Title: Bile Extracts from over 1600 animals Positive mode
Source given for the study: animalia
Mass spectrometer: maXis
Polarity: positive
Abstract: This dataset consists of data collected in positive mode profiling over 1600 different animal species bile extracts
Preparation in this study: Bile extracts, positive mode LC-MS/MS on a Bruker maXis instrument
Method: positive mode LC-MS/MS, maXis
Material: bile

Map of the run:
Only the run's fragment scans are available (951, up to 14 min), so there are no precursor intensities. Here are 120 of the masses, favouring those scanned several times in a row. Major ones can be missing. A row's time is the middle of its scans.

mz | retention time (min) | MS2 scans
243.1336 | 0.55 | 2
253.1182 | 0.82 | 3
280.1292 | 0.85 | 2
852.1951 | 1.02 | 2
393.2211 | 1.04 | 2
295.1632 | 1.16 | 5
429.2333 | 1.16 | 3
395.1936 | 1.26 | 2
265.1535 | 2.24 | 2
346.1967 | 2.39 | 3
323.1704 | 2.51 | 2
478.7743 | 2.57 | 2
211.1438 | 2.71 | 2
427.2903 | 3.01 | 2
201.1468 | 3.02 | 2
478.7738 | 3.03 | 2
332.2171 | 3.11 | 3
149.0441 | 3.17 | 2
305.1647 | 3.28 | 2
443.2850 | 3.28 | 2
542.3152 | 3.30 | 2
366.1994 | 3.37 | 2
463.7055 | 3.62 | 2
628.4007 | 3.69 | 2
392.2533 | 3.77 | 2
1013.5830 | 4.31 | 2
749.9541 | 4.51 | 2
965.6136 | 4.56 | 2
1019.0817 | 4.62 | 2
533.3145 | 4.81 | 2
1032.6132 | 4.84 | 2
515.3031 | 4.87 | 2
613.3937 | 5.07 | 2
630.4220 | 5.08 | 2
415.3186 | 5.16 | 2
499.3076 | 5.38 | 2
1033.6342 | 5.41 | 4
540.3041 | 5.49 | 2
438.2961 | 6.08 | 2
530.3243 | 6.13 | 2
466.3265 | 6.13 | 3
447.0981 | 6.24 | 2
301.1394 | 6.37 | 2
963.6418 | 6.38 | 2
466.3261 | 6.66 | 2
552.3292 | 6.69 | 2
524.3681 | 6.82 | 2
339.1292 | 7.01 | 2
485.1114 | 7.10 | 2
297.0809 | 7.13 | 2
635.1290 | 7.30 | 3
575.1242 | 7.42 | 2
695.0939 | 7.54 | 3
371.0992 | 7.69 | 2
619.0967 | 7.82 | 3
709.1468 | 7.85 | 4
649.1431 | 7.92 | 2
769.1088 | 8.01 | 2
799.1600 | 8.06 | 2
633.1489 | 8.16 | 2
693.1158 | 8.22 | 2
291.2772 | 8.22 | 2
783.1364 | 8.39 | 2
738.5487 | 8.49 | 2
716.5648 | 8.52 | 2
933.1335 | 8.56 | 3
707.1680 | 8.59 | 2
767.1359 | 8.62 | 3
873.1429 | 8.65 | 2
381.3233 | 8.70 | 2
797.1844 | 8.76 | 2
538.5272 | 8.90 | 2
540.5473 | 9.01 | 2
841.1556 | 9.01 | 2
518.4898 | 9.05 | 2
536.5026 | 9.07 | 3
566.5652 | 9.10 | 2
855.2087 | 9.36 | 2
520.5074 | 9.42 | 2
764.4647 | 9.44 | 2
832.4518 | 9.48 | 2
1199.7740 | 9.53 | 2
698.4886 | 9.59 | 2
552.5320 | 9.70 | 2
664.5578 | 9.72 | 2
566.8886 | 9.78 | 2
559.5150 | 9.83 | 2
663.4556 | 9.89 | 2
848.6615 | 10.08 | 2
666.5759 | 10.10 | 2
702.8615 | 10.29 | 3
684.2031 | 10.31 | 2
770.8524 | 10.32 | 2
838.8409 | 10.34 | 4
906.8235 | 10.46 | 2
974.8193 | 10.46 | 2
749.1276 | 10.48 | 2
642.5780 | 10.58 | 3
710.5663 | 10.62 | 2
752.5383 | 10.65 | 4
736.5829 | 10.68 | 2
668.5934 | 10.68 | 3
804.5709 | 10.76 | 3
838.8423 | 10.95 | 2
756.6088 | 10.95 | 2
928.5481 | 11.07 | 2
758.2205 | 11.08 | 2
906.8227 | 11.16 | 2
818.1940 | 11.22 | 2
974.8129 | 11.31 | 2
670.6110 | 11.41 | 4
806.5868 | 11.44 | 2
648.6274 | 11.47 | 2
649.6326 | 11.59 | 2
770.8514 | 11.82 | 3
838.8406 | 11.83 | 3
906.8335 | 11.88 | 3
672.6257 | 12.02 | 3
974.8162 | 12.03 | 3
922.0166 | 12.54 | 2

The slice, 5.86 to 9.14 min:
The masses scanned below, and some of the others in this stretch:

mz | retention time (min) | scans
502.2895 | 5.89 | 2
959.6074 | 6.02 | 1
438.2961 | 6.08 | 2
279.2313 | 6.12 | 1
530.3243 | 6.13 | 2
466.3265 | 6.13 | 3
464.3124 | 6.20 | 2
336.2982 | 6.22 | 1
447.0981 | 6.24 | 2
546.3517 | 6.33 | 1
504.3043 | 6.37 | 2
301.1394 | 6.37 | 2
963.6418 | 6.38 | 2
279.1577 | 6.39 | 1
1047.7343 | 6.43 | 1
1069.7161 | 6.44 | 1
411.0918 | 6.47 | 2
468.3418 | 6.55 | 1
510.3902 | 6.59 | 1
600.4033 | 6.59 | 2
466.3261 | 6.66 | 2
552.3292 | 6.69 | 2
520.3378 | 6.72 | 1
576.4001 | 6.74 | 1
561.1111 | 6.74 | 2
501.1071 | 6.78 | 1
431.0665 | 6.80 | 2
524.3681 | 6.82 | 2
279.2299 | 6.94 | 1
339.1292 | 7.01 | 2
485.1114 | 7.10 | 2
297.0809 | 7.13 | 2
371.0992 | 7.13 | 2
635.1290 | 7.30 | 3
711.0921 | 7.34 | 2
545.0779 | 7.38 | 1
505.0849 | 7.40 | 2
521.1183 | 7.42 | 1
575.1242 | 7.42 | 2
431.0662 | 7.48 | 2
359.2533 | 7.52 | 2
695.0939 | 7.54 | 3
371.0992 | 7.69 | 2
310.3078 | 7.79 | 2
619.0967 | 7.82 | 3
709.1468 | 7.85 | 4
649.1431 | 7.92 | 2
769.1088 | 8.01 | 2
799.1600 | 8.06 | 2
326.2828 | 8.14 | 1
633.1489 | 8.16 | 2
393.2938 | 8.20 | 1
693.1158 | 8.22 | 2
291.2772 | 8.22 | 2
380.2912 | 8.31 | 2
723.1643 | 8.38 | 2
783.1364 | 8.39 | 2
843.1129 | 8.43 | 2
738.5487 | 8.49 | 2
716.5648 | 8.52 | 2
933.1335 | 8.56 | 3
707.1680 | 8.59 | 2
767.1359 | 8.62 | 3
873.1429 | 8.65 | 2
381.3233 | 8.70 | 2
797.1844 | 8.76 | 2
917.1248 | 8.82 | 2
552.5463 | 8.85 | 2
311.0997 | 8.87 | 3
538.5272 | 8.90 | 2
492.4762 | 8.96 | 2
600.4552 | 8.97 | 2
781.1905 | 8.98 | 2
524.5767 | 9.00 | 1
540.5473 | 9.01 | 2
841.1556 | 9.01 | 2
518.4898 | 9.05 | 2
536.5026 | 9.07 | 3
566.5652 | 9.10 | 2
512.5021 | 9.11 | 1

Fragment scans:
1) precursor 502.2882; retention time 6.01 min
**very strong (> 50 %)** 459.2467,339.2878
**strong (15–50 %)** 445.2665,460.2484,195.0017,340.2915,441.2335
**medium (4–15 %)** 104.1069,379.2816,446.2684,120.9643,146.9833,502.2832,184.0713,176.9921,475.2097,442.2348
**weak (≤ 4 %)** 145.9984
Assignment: C23H46NO7P, [M+Na]+: LPE 18:1 or an isomer (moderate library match).
Peak assignments:
- 502.2832 precursor
- 459.2467 C21H41NaO7P+ (C2H5N lost)
- 441.2335 C21H39NaO6P+ (C2H7NO lost)
- 379.2816 C21H40NaO4+
- 195.0017 C3H9NaO6P+
- 176.9921 C3H7NaO5P+

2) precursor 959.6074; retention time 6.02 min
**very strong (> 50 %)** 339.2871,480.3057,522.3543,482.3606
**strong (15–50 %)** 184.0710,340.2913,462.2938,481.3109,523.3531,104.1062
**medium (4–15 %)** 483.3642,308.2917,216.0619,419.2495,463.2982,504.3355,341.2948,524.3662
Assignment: Best ion formula, uncertain: C46H93N2O14P2+. Likely class: Glycerophospholipids.
Peak assignments:
- 339.2871 C21H39O3+
- 308.2917 C20H38NO+
- 216.0619 C5H15NO6P+
- 184.0710 C5H15NO4P+
- 104.1062 C5H14NO+

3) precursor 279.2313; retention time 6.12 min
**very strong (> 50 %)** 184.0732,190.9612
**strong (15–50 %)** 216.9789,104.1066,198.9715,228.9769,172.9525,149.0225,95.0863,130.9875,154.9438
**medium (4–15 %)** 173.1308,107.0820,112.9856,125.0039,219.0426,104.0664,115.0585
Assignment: By mass alone: 95.0863 C7H11+.

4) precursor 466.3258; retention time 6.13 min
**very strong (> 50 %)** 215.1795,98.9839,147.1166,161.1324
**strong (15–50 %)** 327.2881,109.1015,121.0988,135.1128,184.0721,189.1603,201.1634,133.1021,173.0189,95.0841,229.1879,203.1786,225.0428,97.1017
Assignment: Likely formula C23H48NO6P ([M+H]+, ion C23H49NO6P+). This scan alone may not settle the call.
Peak assignments:
- 327.2881 C20H39O3+
- 215.1795 C16H23+
- 203.1786 C15H23+
- 201.1634 C15H21+
- 184.0721 C5H15NO4P+
- 173.0189 C3H10O6P+
- 161.1324 C12H17+
- 147.1166 C11H15+
- 133.1021 C10H13+
- 109.1015 C8H13+
- 98.9839 H4O4P+
- 97.1017 C7H13+
- 95.0841 C7H11+

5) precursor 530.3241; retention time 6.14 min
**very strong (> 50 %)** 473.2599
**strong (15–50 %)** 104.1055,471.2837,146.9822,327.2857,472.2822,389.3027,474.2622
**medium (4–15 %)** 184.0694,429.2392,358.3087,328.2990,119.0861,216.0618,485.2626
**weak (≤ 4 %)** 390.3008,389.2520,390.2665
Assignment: The ion is C27H49NO7P+. Likely class: Glycerophospholipids. This scan alone may not settle the call.
Peak assignments:
- 485.2626 C25H42O7P+ (C2H7N lost)
- 472.2822 C24H43NO6P+ (C3H6O lost)
- 471.2837 C25H44O6P+ (C2H5NO lost)
- 429.2392 C22H38O6P+
- 389.3027 C25H41O3+
- 358.3087 C24H40NO+
- 328.2990 C23H38N+
- 327.2857 C20H39O3+
- 216.0618 C5H15NO6P+
- 119.0861 C9H11+
- 104.1055 C5H14NO+

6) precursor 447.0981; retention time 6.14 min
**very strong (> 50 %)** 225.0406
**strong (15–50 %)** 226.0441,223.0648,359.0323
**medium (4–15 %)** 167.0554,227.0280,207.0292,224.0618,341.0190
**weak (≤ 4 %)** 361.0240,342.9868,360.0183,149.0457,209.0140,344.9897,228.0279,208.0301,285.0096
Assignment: Reads as siloxane background ion.

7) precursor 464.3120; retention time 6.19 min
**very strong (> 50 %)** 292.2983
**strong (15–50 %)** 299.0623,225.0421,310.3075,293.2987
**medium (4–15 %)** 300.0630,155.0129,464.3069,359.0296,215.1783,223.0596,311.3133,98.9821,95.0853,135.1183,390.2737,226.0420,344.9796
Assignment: Tentatively the lipid LPE O-18:2 (C23H46NO6P, [M+H]+).
Peak assignments:
- 464.3069 precursor
- 390.2737 C20H41NO4P+ (C3H6O2 lost)
- 310.3075 C20H40NO+
- 292.2983 C20H38N+
- 215.1783 C16H23+
- 95.0853 C7H11+

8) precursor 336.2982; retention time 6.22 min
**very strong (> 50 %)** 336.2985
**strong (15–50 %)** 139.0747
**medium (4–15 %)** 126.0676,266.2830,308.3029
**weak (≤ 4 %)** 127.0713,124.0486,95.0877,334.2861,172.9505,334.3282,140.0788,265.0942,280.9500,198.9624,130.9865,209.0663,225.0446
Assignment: Best ion formula, uncertain: C20H38N3O+. This scan alone may not settle the call.
Peak assignments:
- 336.2985 precursor
- 308.3029 C19H38N3+ (CO lost)
- 266.2830 C18H36N+ (C2H2N2O lost)

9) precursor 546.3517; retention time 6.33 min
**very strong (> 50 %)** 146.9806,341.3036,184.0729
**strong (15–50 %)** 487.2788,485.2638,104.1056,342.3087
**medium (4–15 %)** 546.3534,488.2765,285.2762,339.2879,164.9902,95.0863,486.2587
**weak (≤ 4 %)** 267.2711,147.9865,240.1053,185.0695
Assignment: Probably LPC 18:0, C26H54NO7P, as [M+Na]+.
Peak assignments:
- 546.3534 precursor
- 488.2765 C22H44NNaO7P+ (C4H10 lost)
- 487.2788 C23H45NaO7P+ (C3H9N lost)
- 341.3036 C21H41O3+
- 285.2762 C18H37O2+
- 146.9806 C2H5NaO4P+
- 104.1056 C5H14NO+
- 95.0863 C7H11+

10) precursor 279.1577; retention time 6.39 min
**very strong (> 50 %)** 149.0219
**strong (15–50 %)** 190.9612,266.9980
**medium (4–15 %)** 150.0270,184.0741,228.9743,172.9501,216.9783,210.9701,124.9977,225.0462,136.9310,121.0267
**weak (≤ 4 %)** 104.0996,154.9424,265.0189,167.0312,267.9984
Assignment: Likely formula C16H22O4 ([M+H]+, ion C16H23O4+). Likely class: Benzene and substituted derivatives.
Chance of each structure for C16H22O4 [M+H]+:
- 7% Dibutyl phthalate, CCCCOC(=O)c1ccccc1C(=O)OCCCC
- 7% Diisobutyl phthalate, CC(C)COC(=O)c1ccccc1C(=O)OCC(C)C
- 86% not listed
Peak assignments:
- 149.0219 C8H5O3+
- 121.0267 C7H5O2+

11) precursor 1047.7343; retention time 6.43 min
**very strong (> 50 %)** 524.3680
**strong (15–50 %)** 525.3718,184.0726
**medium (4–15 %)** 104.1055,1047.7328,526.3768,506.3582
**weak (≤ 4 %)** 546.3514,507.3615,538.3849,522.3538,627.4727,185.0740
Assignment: The ion is C52H109N2O14P2+. Much of the strong signal is not assigned to this ion.

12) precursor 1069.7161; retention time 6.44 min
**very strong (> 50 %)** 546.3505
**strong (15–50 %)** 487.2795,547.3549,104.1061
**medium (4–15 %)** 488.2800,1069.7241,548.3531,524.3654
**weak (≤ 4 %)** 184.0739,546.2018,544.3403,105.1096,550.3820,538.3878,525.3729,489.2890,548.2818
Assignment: The ion is C52H108N2NaO14P2+. Much of the strong signal is not assigned to this ion.

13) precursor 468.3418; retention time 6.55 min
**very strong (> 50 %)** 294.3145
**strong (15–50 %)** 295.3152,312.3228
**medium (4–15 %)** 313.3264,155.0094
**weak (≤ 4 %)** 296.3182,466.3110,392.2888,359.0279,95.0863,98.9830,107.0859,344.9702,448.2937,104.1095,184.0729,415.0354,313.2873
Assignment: Probably LPE O-18:0, C23H50NO6P, as [M+H]+.
Peak assignments:
- 312.3228 C20H42NO+
- 294.3145 C20H40N+
- 155.0094 C3H8O5P+

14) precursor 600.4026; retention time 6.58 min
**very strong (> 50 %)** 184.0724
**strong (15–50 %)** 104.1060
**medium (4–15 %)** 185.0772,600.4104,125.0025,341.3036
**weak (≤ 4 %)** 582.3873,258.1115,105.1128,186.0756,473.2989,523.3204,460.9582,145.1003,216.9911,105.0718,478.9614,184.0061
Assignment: Fragments are those of a lysophosphatidylcholine. Mass fits LPC 24:4, C32H58NO7P, as [M+H]+.
Peak assignments:
- 341.3036 C21H41O3+
- 184.0724 C5H15NO4P+
- 104.1060 C5H14NO+

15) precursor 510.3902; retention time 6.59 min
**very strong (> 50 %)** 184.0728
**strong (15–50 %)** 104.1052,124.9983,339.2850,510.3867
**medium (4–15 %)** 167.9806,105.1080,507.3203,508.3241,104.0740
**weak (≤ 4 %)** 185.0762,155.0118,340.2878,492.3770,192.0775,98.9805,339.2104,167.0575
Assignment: Probably LPC O-18:0, C26H56NO6P, as [M+H]+.
Peak assignments:
- 510.3867 precursor
- 184.0728 C5H15NO4P+
- 124.9983 C2H6O4P+
- 104.1052 C5H14NO+

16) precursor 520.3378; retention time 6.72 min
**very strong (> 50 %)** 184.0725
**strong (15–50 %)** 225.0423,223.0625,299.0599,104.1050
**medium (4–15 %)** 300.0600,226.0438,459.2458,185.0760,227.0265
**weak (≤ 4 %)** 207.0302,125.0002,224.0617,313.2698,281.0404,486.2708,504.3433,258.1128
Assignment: Tentatively the lipid LPC 18:2 (C26H50NO7P, [M+H]+).

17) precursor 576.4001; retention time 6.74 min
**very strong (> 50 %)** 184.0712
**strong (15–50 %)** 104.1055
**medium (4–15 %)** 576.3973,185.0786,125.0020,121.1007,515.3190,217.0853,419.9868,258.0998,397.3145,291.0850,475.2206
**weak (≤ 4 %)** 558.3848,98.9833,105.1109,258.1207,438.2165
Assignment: LPC 22:2, C30H58NO7P, [M+H]+; lysophosphatidylcholine by its class-specific fragments.
Peak assignments:
- 576.3973 precursor
- 217.0853 C13H13O3+
- 185.0786 C9H13O4+
- 184.0712 C5H15NO4P+
- 121.1007 C9H13+
- 104.1055 C5H14NO+

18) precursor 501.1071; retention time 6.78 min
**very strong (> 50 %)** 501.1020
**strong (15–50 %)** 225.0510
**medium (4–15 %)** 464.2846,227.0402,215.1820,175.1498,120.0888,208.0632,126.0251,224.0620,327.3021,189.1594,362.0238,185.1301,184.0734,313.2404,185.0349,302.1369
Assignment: Unassigned.

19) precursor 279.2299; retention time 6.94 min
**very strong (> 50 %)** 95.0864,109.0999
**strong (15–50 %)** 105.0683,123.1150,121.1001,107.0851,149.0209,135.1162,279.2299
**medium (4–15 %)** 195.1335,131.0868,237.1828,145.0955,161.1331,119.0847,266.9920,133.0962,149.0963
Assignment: The ion is C18H31O2+.
Peak assignments:
- 279.2299 precursor
- 237.1828 C15H25O2+ (C3H6 lost)
- 161.1331 C12H17+
- 149.0963 C10H13O+
- 135.1162 C10H15+
- 123.1150 C9H15+
- 121.1001 C9H13+
- 119.0847 C9H11+
- 109.0999 C8H13+
- 107.0851 C8H11+
- 105.0683 C8H9+
- 95.0864 C7H11+

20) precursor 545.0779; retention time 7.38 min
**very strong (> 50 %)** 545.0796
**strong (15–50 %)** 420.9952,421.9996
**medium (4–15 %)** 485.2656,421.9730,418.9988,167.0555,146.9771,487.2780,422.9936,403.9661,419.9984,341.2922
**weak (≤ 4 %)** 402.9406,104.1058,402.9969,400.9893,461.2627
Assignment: By mass alone: 104.1058 C5H14NO+. Possible markers: 104.1058 (choline).

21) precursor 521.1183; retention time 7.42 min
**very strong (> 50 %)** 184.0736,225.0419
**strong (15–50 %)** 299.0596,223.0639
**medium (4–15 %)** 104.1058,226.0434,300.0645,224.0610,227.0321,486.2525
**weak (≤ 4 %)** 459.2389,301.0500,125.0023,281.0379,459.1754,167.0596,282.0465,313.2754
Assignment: Reads as siloxane background ion.

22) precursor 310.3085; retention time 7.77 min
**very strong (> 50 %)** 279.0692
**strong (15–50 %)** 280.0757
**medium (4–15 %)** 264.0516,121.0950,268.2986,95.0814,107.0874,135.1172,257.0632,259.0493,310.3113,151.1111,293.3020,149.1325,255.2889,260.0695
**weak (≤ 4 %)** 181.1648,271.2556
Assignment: Best ion formula, uncertain: C20H40NO+. This scan alone may not settle the call. Much of the strong signal is not assigned to this ion.

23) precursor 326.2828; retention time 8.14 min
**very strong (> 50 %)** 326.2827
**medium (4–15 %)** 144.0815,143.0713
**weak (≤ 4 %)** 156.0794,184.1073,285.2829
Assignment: Best ion formula, uncertain: C23H36N+. This scan alone may not settle the call.
Peak assignments:
- 326.2827 precursor
- 156.0794 C11H10N+
- 144.0815 C10H10N+

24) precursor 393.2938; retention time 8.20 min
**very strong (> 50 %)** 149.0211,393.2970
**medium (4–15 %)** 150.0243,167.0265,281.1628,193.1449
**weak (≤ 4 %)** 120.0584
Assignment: Likely formula C22H42O4 ([M+Na]+, ion C22H42NaO4+). Likely class: Fatty Acyls.

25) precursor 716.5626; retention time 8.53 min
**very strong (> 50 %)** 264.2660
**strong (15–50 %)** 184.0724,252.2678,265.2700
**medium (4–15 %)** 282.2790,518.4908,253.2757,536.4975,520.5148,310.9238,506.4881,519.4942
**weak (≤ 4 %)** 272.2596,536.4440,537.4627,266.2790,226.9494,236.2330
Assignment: Likely formula C40H77NO9 ([M+H]+, ion C40H78NO9+). Likely class: Sphingolipids.
Peak assignments:
- 536.4975 C34H66NO3+
- 518.4908 C34H64NO2+
- 506.4881 C33H64NO2+
- 282.2790 C18H36NO+
- 264.2660 C18H34N+
- 252.2678 C17H34N+

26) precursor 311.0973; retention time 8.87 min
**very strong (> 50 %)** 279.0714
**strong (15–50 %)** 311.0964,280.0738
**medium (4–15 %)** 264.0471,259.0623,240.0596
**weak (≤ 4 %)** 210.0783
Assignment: Tentatively COC(=O)c1cccnc1Nc1cccc(C(F)(F)F)c1C (C15H13F3N2O2, [M+H]+).
Chance of each structure for C15H13F3N2O2 [M+H]+:
- 54% COC(=O)c1cccnc1Nc1cccc(C(F)(F)F)c1C
- 46% not listed
Peak assignments:
- 311.0964 precursor
- 279.0714 C14H10F3N2O+ (CH4O lost)
- 240.0596 C15H8F2N+

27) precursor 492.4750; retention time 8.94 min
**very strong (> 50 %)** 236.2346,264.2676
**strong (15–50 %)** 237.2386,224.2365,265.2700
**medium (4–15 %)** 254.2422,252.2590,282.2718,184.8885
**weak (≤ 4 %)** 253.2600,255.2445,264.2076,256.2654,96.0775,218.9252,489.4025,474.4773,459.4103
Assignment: Level 3: Cer 32:1;O2 | C32H63NO3 | [M+H-H2O]+. Only the total of carbons and double bonds is known.
Peak assignments:
- 264.2676 C18H34N+
- 236.2346 C16H30N+
- 224.2365 C15H30N+

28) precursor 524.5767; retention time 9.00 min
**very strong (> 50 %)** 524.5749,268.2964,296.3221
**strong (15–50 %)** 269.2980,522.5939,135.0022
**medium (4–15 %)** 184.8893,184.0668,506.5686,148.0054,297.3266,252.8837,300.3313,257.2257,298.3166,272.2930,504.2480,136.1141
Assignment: Best ion formula, uncertain: C35H74NO+. This scan alone may not settle the call. Much of the strong signal is not assigned to this ion.

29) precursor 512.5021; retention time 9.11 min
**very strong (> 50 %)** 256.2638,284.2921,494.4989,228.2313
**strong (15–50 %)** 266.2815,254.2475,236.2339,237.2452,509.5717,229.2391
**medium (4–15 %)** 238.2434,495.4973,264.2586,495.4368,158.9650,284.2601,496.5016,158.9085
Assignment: Probably Cer 32:0;O2, C32H65NO3, as [M+H]+.
Peak assignments:
- 284.2921 C18H38NO+
- 266.2815 C18H36N+
- 256.2638 C16H34NO+
- 254.2475 C16H32NO+
- 228.2313 C14H30NO+

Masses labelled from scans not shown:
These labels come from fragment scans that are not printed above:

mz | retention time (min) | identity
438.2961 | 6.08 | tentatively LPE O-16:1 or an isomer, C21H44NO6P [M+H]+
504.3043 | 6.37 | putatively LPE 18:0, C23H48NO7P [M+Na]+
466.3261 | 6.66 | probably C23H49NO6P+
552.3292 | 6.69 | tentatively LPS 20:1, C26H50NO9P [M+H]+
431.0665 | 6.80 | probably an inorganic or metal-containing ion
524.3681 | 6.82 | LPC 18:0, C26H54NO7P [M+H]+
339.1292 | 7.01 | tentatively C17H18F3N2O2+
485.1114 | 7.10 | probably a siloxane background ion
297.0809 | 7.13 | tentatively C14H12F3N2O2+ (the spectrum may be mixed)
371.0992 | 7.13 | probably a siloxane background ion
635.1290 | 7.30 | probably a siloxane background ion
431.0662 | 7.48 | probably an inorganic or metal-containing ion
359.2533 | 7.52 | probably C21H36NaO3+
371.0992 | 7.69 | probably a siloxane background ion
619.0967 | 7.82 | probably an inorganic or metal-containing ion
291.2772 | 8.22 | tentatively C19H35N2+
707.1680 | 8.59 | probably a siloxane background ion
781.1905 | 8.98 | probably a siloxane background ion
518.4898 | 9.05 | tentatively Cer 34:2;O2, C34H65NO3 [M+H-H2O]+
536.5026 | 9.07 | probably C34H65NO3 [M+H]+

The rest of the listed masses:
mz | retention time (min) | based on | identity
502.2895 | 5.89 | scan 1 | tentatively LPE 18:1 or an isomer, C23H46NO7P [M+Na]+
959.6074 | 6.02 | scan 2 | tentatively C46H93N2O14P2+
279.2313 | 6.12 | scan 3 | no label
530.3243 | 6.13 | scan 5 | probably C27H49NO7P+
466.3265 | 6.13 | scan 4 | probably C23H48NO6P [M+H]+
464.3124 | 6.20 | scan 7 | tentatively LPE O-18:2, C23H46NO6P [M+H]+
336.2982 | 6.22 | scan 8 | tentatively C20H38N3O+
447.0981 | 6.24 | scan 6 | probably a siloxane background ion
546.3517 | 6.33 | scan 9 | likely LPC 18:0, C26H54NO7P [M+Na]+
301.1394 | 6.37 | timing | probably [M+Na]+ of the molecule that gives 279.1577 (C16H22O4)
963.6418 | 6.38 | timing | probably [2M+H]+ of the molecule that gives 504.3043 (putatively LPE 18:0)
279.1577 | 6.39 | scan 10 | probably C16H22O4 [M+H]+
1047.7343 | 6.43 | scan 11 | probably C52H109N2O14P2+ (the spectrum may be mixed)
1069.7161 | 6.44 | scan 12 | probably C52H108N2NaO14P2+ (the spectrum may be mixed)
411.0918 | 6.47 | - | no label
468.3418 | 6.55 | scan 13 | likely LPE O-18:0, C23H50NO6P [M+H]+
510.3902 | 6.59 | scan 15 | likely LPC O-18:0, C26H56NO6P [M+H]+
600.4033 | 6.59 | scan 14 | LPC 24:4, C32H58NO7P [M+H]+
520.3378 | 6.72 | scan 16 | tentatively LPC 18:2, C26H50NO7P [M+H]+
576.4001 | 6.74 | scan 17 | LPC 22:2, C30H58NO7P [M+H]+
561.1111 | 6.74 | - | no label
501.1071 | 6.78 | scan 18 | no label
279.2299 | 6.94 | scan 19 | C18H31O2+
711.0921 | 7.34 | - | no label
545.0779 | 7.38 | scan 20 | no label
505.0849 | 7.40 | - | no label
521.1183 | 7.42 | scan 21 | probably a siloxane background ion
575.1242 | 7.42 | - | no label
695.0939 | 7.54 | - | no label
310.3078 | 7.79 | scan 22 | tentatively C20H40NO+ (the spectrum may be mixed)
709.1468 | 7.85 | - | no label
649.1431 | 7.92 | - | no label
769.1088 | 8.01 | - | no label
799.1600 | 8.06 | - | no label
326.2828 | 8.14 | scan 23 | tentatively C23H36N+
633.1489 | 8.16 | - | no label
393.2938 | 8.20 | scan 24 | probably C22H42O4 [M+Na]+
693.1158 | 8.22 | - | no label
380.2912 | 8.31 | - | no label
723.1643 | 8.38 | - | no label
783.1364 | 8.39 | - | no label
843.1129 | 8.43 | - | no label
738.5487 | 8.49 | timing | probably [M+Na]+ of the molecule that gives 716.5648 (C40H77NO9)
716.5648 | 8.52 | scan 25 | probably C40H77NO9 [M+H]+
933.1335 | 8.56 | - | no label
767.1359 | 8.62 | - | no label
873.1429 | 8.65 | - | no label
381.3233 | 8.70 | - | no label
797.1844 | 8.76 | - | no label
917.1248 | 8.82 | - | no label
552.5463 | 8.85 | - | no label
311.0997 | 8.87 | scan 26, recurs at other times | tentatively COC(=O)c1cccnc1Nc1cccc(C(F)(F)F)c1C, C15H13F3N2O2 [M+H]+ (perhaps background, or a peak's tail)
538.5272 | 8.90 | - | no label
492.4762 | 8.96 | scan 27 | Cer 32:1;O2, C32H63NO3 [M+H-H2O]+
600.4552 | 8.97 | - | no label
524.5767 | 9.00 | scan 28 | tentatively C35H74NO+ (the spectrum may be mixed)
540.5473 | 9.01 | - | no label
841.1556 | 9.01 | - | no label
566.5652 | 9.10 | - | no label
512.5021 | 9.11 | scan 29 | likely Cer 32:0;O2, C32H65NO3 [M+H]+

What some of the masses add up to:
- At 6.37 min, 2 masses probably come from one molecule, putatively LPE 18:0 (C23H48NO7P): 504.3043 [M+Na]+ and 963.6418 [2M+H]+.
- At 6.39 min, 2 masses probably come from one molecule, C16H22O4: 279.1577 [M+H]+ and 301.1394 [M+Na]+.
- At 8.52 min, 2 masses probably come from one molecule, C40H77NO9: 716.5648 [M+H]+ and 738.5487 [M+Na]+.